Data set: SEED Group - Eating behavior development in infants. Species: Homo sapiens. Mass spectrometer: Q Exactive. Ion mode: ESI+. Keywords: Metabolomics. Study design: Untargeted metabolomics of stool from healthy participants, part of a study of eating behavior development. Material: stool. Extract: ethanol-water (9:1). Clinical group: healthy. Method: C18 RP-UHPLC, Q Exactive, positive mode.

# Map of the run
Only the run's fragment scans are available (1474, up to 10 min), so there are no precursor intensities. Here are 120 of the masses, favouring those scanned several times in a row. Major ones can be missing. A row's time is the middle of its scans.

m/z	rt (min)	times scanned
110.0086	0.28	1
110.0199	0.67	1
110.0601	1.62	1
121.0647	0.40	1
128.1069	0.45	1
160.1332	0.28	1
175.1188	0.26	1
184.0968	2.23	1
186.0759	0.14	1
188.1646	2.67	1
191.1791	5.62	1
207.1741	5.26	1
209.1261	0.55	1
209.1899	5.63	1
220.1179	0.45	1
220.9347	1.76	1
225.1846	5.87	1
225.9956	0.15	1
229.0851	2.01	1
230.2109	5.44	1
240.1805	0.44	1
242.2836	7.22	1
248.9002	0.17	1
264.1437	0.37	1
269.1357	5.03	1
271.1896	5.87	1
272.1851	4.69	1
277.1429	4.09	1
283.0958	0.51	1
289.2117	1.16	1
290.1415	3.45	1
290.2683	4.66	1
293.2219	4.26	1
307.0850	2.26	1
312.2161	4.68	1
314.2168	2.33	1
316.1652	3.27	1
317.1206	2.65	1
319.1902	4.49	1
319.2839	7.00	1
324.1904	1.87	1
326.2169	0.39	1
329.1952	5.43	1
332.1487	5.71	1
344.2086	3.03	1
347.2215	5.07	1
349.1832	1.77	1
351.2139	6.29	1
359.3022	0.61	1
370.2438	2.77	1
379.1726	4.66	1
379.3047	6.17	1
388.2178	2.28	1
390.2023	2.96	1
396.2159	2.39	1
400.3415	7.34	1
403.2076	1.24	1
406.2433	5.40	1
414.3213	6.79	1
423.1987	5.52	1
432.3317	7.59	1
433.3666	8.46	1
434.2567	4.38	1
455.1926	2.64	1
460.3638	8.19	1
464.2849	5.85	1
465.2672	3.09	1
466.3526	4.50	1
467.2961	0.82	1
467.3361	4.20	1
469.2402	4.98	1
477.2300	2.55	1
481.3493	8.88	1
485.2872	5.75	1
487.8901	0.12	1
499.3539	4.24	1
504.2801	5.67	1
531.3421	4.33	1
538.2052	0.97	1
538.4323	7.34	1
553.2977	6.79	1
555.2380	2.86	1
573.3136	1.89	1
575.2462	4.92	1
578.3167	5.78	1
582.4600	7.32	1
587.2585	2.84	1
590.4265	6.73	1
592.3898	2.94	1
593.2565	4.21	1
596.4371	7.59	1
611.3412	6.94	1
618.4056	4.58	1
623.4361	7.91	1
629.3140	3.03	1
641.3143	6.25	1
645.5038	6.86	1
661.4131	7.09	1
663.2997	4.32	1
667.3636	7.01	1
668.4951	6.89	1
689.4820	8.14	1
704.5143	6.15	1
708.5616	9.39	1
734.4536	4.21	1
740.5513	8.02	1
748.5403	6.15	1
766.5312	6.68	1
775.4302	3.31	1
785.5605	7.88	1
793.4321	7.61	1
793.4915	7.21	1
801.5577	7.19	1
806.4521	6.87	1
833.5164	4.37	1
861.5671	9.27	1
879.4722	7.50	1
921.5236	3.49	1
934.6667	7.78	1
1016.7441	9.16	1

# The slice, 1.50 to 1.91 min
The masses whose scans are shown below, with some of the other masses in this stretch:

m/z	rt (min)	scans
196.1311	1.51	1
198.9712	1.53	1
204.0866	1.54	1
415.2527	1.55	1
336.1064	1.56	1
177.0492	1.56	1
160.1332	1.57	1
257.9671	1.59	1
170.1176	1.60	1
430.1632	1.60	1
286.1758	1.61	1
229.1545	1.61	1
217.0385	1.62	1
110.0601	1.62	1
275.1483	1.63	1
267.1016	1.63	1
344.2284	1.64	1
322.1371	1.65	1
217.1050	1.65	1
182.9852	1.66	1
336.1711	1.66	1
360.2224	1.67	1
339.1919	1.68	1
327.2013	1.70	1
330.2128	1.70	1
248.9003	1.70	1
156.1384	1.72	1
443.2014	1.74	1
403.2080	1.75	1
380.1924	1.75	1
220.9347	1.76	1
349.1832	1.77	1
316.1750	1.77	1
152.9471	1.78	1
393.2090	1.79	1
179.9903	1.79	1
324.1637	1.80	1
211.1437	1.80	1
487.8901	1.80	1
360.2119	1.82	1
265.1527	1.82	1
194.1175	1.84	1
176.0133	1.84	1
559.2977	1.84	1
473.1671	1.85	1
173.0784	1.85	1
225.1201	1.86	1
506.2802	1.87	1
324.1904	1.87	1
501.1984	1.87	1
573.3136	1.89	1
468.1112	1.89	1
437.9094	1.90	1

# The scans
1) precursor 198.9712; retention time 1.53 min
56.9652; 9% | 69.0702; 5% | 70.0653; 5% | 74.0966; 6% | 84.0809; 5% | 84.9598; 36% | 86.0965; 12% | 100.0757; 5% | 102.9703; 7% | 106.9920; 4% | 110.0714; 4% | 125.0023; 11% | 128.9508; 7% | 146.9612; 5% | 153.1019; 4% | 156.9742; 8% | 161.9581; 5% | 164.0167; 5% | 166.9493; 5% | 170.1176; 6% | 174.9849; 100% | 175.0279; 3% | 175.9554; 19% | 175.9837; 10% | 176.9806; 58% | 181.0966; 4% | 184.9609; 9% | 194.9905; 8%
Reads as inorganic or metal-containing ion. This scan alone may not settle the call. Confidence 0.78.

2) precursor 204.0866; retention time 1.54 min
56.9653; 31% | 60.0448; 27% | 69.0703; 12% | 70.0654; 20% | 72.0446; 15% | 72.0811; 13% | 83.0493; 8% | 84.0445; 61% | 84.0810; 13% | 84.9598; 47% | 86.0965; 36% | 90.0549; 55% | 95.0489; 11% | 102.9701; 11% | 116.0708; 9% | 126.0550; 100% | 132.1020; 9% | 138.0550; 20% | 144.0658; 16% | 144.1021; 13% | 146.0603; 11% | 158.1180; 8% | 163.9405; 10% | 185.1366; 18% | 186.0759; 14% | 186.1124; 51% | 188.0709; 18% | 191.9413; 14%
The ion is C8H14NO5+. Confidence 1.00.
Fragment ions: 60.0448 C2H6NO+ | 69.0703 C5H9+ | 70.0654 C4H8N+ | 72.0446 C3H6NO+ | 72.0811 C4H10N+ | 83.0493 C5H7O+ | 84.0445 C4H6NO+ | 84.0810 C5H10N+ | 86.0965 C5H12N+ | 90.0549 C3H8NO2+ | 95.0489 C6H7O+ | 116.0708 C5H10NO2+ loss of C3H4O3 | 126.0550 C6H8NO2+ loss of C2H6O3 | 132.1020 C6H14NO2+ loss of C2O3 | 138.0550 C7H8NO2+ | 144.0658 C6H10NO3+ loss of C2H4O2 | 186.0759 C8H12NO4+ loss of H2O

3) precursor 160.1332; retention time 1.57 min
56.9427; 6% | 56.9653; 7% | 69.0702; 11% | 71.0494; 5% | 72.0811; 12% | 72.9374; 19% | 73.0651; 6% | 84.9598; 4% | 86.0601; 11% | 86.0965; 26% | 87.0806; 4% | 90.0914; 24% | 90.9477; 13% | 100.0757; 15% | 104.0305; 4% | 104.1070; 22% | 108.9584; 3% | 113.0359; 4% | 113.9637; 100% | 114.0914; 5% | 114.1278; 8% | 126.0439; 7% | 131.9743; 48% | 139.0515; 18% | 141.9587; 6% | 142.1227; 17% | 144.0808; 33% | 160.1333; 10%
The ion is C8H18NO2+. Some main peaks are unassigned, so the spectrum may be mixed.

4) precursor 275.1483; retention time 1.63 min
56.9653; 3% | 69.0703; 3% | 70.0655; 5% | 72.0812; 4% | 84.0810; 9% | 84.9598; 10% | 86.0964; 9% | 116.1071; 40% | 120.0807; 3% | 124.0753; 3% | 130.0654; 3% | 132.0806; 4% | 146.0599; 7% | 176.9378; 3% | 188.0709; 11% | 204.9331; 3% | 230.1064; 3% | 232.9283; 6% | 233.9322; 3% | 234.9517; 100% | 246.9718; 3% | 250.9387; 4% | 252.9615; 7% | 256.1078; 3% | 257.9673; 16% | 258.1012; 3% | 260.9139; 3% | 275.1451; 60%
Low-mass fragments fit 116.1071 C6H14NO+, 86.0964 C5H12N+, 84.0810 C5H10N+. No formula scored well. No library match.

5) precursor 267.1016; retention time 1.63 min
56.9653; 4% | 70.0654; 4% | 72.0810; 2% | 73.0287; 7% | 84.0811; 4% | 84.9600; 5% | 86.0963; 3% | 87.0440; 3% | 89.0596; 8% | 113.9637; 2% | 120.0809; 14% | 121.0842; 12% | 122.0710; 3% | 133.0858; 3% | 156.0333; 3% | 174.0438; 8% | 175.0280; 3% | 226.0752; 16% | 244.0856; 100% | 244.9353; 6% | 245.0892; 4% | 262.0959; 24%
Low-mass fragments fit 120.0809 C8H10N+, 89.0596 C4H9O2+, 73.0287 C3H5O2+. No formula scored well. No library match.

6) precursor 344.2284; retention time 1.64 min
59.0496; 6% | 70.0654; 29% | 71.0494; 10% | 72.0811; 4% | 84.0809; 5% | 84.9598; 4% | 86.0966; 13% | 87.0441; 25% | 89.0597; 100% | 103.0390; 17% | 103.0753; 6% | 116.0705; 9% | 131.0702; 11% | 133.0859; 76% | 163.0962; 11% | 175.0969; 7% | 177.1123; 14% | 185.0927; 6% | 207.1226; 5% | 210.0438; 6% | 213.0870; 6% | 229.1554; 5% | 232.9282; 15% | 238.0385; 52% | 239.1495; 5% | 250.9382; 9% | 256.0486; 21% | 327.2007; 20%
The ion is C14H34NO8+. Confidence 1.00. Likely class: Organooxygen compounds.
Fragment ions: 59.0496 C3H7O+ | 71.0494 C4H7O+ | 87.0441 C4H7O2+ | 89.0597 C4H9O2+ | 103.0390 C4H7O3+ | 103.0753 C5H11O2+ | 131.0702 C6H11O3+ | 163.0962 C7H15O4+ | 175.0969 C8H15O4+ | 177.1123 C8H17O4+ | 239.1495 C10H23O6+ | 327.2007 C14H31O8+ loss of NH3

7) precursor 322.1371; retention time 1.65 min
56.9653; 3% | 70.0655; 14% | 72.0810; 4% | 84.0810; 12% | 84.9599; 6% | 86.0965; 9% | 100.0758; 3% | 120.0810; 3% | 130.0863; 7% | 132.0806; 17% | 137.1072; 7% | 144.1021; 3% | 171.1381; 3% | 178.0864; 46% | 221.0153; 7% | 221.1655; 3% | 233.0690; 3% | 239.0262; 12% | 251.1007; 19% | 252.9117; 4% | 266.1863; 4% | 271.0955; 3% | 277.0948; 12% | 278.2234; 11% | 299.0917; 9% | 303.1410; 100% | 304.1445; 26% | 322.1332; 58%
Low-mass fragments fit 137.1072 C8H13N2+, 132.0806 C9H10N+, 130.0863 C6H12NO2+, 86.0965 C5H12N+, 84.0810 C5H10N+, 70.0655 C4H8N+. No formula scored well. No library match.

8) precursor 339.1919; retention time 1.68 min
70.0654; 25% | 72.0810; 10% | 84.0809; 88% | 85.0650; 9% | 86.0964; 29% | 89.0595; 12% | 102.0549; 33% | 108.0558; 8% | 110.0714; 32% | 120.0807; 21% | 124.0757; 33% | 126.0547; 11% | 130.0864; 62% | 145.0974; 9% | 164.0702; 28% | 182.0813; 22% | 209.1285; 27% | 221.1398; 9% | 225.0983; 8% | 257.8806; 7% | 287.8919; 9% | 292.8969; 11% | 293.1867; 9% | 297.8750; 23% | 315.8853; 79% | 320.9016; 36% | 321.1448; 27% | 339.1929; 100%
Low-mass fragments fit 145.0974 C6H13N2O2+, 130.0864 C6H12NO2+, 126.0547 C6H8NO2+, 124.0757 C7H10NO+, 120.0807 C8H10N+, 110.0714 C5H8N3+, 108.0558 C5H6N3+, 102.0549 C4H8NO2+, 89.0595 C4H9O2+, 86.0964 C5H12N+, 85.0650 C5H9O+, 84.0809 C5H10N+, 72.0810 C4H10N+, 70.0654 C4H8N+. Commonly read as 120.0807 (phenylalanine immonium), 110.0714 (histidine immonium), 86.0964 (leucine or isoleucine immonium), though other structures fit. No formula scored well. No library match.

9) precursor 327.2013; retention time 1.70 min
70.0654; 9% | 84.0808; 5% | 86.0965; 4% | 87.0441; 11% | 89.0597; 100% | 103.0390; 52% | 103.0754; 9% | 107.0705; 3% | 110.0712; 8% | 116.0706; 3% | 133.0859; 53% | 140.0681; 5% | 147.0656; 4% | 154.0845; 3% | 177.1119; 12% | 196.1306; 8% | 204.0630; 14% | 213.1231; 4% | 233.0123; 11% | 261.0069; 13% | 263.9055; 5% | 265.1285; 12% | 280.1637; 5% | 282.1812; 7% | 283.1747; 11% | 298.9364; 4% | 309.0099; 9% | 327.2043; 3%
Tentatively heptaethylene glycol, OCCOCCOCCOCCOCCOCCOCCO (C14H30O8, [M+H]+). This scan alone may not settle the call. Confidence 0.54.
Candidates for C14H30O8 [M+H]+, with the chance of each: heptaethylene glycol, OCCOCCOCCOCCOCCOCCOCCO, p=54% | something else, p=46%
Fragment ions: 87.0441 C4H7O2+ | 89.0597 C4H9O2+ | 103.0390 C4H7O3+ | 103.0754 C5H11O2+ | 147.0656 C6H11O4+ | 177.1119 C8H17O4+ | 265.1285 C11H21O7+ | 283.1747 C12H27O7+ loss of C2H4O | 327.2043 C14H31O8+ (precursor)

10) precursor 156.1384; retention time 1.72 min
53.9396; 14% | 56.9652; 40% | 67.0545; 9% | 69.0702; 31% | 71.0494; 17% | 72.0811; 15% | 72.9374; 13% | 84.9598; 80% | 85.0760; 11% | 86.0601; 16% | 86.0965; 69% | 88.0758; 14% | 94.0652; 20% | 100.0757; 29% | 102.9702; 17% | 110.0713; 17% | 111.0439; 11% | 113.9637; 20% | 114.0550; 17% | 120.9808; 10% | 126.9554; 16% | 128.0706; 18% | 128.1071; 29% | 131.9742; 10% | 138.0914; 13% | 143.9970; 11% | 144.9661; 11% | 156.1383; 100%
Best ion formula, uncertain: C9H18NO+.

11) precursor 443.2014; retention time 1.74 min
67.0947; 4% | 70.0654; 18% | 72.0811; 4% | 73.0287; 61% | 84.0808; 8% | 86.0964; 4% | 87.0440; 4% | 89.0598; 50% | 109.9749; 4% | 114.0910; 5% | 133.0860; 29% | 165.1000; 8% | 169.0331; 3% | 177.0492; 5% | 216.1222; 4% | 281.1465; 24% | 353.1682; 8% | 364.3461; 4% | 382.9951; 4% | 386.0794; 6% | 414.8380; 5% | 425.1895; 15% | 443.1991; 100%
Low-mass fragments fit 89.0598 C4H9O2+, 87.0440 C4H7O2+, 86.0964 C5H12N+, 84.0808 C5H10N+, 73.0287 C3H5O2+, 72.0811 C4H10N+, 70.0654 C4H8N+. Commonly read as 89.0598 (polyethylene glycol unit), 70.0654 (proline immonium), though other structures fit. Candidate ion formulas, none certain: C20H31N2O9+, score 0.35. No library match.

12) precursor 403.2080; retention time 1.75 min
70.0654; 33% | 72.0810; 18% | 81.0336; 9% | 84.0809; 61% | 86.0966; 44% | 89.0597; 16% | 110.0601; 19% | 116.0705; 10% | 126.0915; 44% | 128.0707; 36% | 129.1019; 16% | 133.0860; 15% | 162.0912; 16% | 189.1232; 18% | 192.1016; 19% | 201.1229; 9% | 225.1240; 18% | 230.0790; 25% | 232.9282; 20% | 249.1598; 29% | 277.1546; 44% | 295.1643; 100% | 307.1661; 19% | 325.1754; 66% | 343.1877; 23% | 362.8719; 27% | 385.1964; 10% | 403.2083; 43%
Neutral losses: C2H4O2 to 343.1877. Low-mass fragments fit 128.0707 C6H10NO2+, 126.0915 C7H12NO+, 116.0705 C5H10NO2+, 110.0601 C6H8NO+, 89.0597 C4H9O2+, 86.0966 C5H12N+, 84.0809 C5H10N+, 81.0336 C5H5O+, 72.0810 C4H10N+, 70.0654 C4H8N+. Commonly read as 89.0597 (polyethylene glycol unit), 86.0966 (leucine or isoleucine immonium), 84.0809 (lysine or pipecolate immonium), though other structures fit. Candidate ion formulas, none certain: C18H31N2O8+, score 0.48. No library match.

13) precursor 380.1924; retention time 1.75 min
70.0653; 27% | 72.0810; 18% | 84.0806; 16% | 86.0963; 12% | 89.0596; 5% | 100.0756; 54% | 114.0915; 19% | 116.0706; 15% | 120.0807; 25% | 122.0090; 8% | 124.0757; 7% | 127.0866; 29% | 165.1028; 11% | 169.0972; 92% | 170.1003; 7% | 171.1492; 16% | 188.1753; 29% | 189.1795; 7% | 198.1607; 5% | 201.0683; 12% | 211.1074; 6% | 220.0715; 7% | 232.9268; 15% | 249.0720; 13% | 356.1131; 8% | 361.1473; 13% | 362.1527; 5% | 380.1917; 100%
Best ion formula, uncertain: C17H26N5O5+. Another ion of the same compound would help confirm this. Confidence 0.54.
Fragment ions: 70.0653 C4H8N+ | 72.0810 C4H10N+ | 84.0806 C5H10N+ | 86.0963 C5H12N+ | 100.0756 C5H10NO+ | 114.0915 C6H12NO+ | 116.0706 C5H10NO2+ | 120.0807 C8H10N+ | 124.0757 C7H10NO+ | 127.0866 C6H11N2O+ | 165.1028 C9H13N2O+ | 169.0972 C8H13N2O2+ | 171.1492 C9H19N2O+ | 188.1753 C9H22N3O+ | 198.1607 C10H20N3O+ | 211.1074 C10H15N2O3+ | 220.0715 C10H10N3O3+ | 380.1917 C17H26N5O5+ (precursor)

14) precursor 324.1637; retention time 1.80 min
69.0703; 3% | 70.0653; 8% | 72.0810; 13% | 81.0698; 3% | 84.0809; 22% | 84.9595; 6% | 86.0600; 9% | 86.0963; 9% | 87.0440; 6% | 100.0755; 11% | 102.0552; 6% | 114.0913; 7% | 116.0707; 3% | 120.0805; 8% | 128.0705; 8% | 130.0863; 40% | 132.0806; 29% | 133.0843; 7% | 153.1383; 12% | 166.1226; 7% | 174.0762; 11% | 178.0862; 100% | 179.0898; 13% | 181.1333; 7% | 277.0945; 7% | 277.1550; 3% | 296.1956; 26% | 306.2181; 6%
Ion C13H26NO8+, likely [M+H]+ of C13H25NO8; structure open. This scan alone may not settle the call. Confidence 0.79.
Fragment ions: 70.0653 C4H8N+ | 72.0810 C4H10N+ | 84.0809 C5H10N+ | 86.0600 C4H8NO+ | 86.0963 C5H12N+ | 87.0440 C4H7O2+ | 100.0755 C5H10NO+ | 102.0552 C4H8NO2+ | 114.0913 C6H12NO+ | 120.0805 C8H10N+ | 128.0705 C6H10NO2+ | 130.0863 C6H12NO2+ | 132.0806 C9H10N+ | 166.1226 C10H16NO+ | 174.0762 C7H12NO4+ | 178.0862 C10H12NO2+

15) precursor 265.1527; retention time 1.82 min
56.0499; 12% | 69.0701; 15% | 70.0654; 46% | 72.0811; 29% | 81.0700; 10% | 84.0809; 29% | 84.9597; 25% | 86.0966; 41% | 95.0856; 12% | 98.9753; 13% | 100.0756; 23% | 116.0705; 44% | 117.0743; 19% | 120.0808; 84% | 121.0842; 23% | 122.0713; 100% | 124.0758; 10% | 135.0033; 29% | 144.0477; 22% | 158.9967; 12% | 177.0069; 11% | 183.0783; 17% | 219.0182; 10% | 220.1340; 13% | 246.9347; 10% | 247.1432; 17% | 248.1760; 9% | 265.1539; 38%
Neutral losses: H2O to 247.1432. Low-mass fragments fit 124.0758 C7H10NO+, 120.0808 C8H10N+, 116.0705 C5H10NO2+, 100.0756 C5H10NO+, 95.0856 C7H11+, 86.0966 C5H12N+, 84.0809 C5H10N+, 81.0700 C6H9+, 72.0811 C4H10N+, 70.0654 C4H8N+, 69.0701 C5H9+, 56.0499 C3H6N+. Commonly read as 120.0808 (phenylalanine immonium), 86.0966 (leucine or isoleucine immonium), 84.0809 (lysine or pipecolate immonium), though other structures fit. No formula scored well. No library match.

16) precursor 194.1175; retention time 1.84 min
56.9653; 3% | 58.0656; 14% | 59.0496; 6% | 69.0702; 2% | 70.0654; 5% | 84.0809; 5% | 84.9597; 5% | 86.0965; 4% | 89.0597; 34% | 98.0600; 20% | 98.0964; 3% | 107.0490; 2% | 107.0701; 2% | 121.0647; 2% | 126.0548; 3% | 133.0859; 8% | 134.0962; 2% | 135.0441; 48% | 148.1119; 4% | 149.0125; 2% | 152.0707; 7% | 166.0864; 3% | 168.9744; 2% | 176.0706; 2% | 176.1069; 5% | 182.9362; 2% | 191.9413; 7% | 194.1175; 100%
The ion is C11H16NO2+. May be an in-source fragment. Confidence 0.99.
Fragment ions: 58.0656 C3H8N+ | 59.0496 C3H7O+ | 69.0702 C5H9+ | 70.0654 C4H8N+ | 84.0809 C5H10N+ | 86.0965 C5H12N+ | 98.0600 C5H8NO+ loss of C6H8O | 98.0964 C6H12N+ loss of C5H4O2 | 107.0490 C7H7O+ loss of C4H9NO | 121.0647 C8H9O+ loss of C3H7NO | 126.0548 C6H8NO2+ loss of C5H8 | 134.0962 C9H12N+ loss of C2H4O2 | 135.0441 C8H7O2+ loss of C3H9N | 148.1119 C10H14N+ loss of CH2O2 | 152.0707 C8H10NO2+ loss of C3H6 | 166.0864 C9H12NO2+ loss of C2H4 | 176.1069 C11H14NO+ loss of H2O | 194.1175 C11H16NO2+ (precursor)

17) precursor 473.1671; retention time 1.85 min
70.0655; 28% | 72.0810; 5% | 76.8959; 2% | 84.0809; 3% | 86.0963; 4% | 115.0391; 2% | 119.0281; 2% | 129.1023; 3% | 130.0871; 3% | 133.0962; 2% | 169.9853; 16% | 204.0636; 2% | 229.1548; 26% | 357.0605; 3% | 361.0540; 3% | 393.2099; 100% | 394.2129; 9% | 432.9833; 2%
Neutral losses: SO3 to 393.2099. Low-mass fragments fit 70.0655 C4H8N+. Commonly read as 70.0655 (proline immonium), though other structures fit. Candidate ion formulas, none certain: C23H29N4O3S2+, score 0.16. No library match.

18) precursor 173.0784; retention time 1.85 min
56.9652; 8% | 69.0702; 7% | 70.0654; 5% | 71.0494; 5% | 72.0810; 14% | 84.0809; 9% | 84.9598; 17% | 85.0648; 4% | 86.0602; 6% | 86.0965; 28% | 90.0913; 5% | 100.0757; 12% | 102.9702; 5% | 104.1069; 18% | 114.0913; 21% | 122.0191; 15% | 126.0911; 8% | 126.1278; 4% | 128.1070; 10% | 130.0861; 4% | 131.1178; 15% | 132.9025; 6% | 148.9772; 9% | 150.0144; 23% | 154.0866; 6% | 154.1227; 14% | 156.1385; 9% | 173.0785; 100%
Low-mass fragments fit 100.0757 C5H10NO+, 70.0654 C4H8N+. Commonly read as 70.0654 (proline immonium), though other structures fit. No formula scored well. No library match.

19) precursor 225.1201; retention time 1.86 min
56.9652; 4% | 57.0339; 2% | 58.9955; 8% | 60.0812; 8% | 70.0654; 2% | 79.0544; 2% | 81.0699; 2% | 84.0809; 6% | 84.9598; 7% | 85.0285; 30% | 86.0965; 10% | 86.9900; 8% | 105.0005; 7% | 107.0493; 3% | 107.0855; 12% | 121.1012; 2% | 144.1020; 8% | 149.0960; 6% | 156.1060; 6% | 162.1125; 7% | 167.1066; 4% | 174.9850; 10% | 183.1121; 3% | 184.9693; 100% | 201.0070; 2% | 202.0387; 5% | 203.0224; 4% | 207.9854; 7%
Best ion formula, uncertain: C9H18N2NaO3+. Another ion of the same compound would help confirm this. Some main peaks are unassigned, so the spectrum may be mixed.

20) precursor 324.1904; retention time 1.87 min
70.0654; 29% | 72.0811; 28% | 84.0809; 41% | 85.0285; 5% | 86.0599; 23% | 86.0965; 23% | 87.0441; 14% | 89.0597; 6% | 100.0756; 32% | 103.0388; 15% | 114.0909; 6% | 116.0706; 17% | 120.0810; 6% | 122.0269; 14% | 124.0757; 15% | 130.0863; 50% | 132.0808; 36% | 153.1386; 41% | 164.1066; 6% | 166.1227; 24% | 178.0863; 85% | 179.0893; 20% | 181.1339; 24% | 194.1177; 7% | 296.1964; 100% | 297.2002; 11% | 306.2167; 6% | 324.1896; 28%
Best ion formula, uncertain: C16H26N3O4+. This scan alone may not settle the call. Confidence 0.71.
Fragment ions: 70.0654 C4H8N+ | 72.0811 C4H10N+ | 84.0809 C5H10N+ | 85.0285 C4H5O2+ | 86.0599 C4H8NO+ | 86.0965 C5H12N+ | 87.0441 C4H7O2+ | 100.0756 C5H10NO+ | 103.0388 C4H7O3+ | 114.0909 C6H12NO+ | 116.0706 C5H10NO2+ | 120.0810 C8H10N+ | 124.0757 C7H10NO+ | 130.0863 C6H12NO2+ | 132.0808 C9H10N+ | 153.1386 C9H17N2+ | 164.1066 C10H14NO+ | 166.1227 C10H16NO+ | 178.0863 C10H12NO2+ | 181.1339 C10H17N2O+ | 194.1177 C11H16NO2+ | 296.1964 C15H26N3O3+ loss of CO | 324.1896 C16H26N3O4+ (precursor)

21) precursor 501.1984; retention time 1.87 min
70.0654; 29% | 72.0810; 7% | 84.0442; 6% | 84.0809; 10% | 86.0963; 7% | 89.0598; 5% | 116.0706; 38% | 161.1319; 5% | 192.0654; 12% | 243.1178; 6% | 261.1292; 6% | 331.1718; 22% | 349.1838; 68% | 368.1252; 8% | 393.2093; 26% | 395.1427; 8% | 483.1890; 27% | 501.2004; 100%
Neutral losses: H2O to 483.1890. Low-mass fragments fit 161.1319 C12H17+, 116.0706 C5H10NO2+, 89.0598 C4H9O2+, 86.0963 C5H12N+, 84.0809 C5H10N+, 84.0442 C4H6NO+, 72.0810 C4H10N+, 70.0654 C4H8N+. Commonly read as 70.0654 (proline immonium), though other structures fit. Candidate ion formulas, none certain: C19H34N4NaO8S+, score 0.15; C25H33N4O3S2+, score 0.09. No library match.

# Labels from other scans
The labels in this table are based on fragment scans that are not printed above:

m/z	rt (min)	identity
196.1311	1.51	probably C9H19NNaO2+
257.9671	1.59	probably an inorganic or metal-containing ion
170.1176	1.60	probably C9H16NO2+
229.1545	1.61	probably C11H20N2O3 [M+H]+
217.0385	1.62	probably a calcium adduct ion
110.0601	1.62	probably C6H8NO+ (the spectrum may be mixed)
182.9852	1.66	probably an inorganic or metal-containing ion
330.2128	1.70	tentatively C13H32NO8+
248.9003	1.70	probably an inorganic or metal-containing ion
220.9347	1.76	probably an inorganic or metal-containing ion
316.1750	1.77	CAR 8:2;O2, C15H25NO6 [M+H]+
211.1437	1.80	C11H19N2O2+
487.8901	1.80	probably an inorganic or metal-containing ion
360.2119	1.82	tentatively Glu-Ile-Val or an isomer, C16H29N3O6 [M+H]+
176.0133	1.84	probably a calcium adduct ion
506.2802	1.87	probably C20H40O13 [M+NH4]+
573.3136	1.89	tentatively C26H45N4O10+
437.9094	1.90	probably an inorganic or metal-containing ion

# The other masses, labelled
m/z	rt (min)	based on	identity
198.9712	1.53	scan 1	probably an inorganic or metal-containing ion
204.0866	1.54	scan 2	C8H14NO5+
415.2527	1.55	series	probably an ethoxylated polymer, one of a series with steps of C2H4O
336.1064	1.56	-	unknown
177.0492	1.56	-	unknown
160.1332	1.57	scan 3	probably C8H18NO2+ (the spectrum may be mixed)
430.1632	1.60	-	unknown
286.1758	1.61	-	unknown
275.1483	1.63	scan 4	unknown
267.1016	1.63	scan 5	unknown
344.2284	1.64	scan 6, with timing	probably [M+NH4]+ of the molecule that gives 327.2013 (tentatively heptaethylene glycol), usually a lab contaminant
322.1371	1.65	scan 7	unknown
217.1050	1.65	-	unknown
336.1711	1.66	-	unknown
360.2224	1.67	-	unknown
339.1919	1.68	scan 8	unknown
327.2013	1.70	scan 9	tentatively heptaethylene glycol, C14H30O8 [M+H]+, usually a lab contaminant
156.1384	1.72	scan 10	tentatively C9H18NO+
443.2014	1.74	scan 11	unknown
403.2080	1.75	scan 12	unknown
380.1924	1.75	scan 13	tentatively C17H26N5O5+
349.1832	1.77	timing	probably [M+Na]+ of the molecule that gives 327.2013 (tentatively heptaethylene glycol), usually a lab contaminant
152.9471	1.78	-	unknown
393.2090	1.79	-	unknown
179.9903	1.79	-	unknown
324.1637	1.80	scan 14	probably C13H25NO8 [M+H]+
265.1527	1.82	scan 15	unknown
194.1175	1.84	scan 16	C11H16NO2+
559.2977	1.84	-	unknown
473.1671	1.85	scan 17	unknown
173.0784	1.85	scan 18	unknown
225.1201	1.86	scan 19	tentatively C9H18N2NaO3+ (the spectrum may be mixed)
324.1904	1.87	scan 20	tentatively C16H26N3O4+
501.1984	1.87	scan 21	unknown
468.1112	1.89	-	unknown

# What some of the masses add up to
- At 1.70 min, 3 masses probably come from one molecule, tentatively heptaethylene glycol (C14H30O8), usually a lab contaminant: 327.2013 [M+H]+, 349.1832 [M+Na]+ and 344.2284 [M+NH4]+.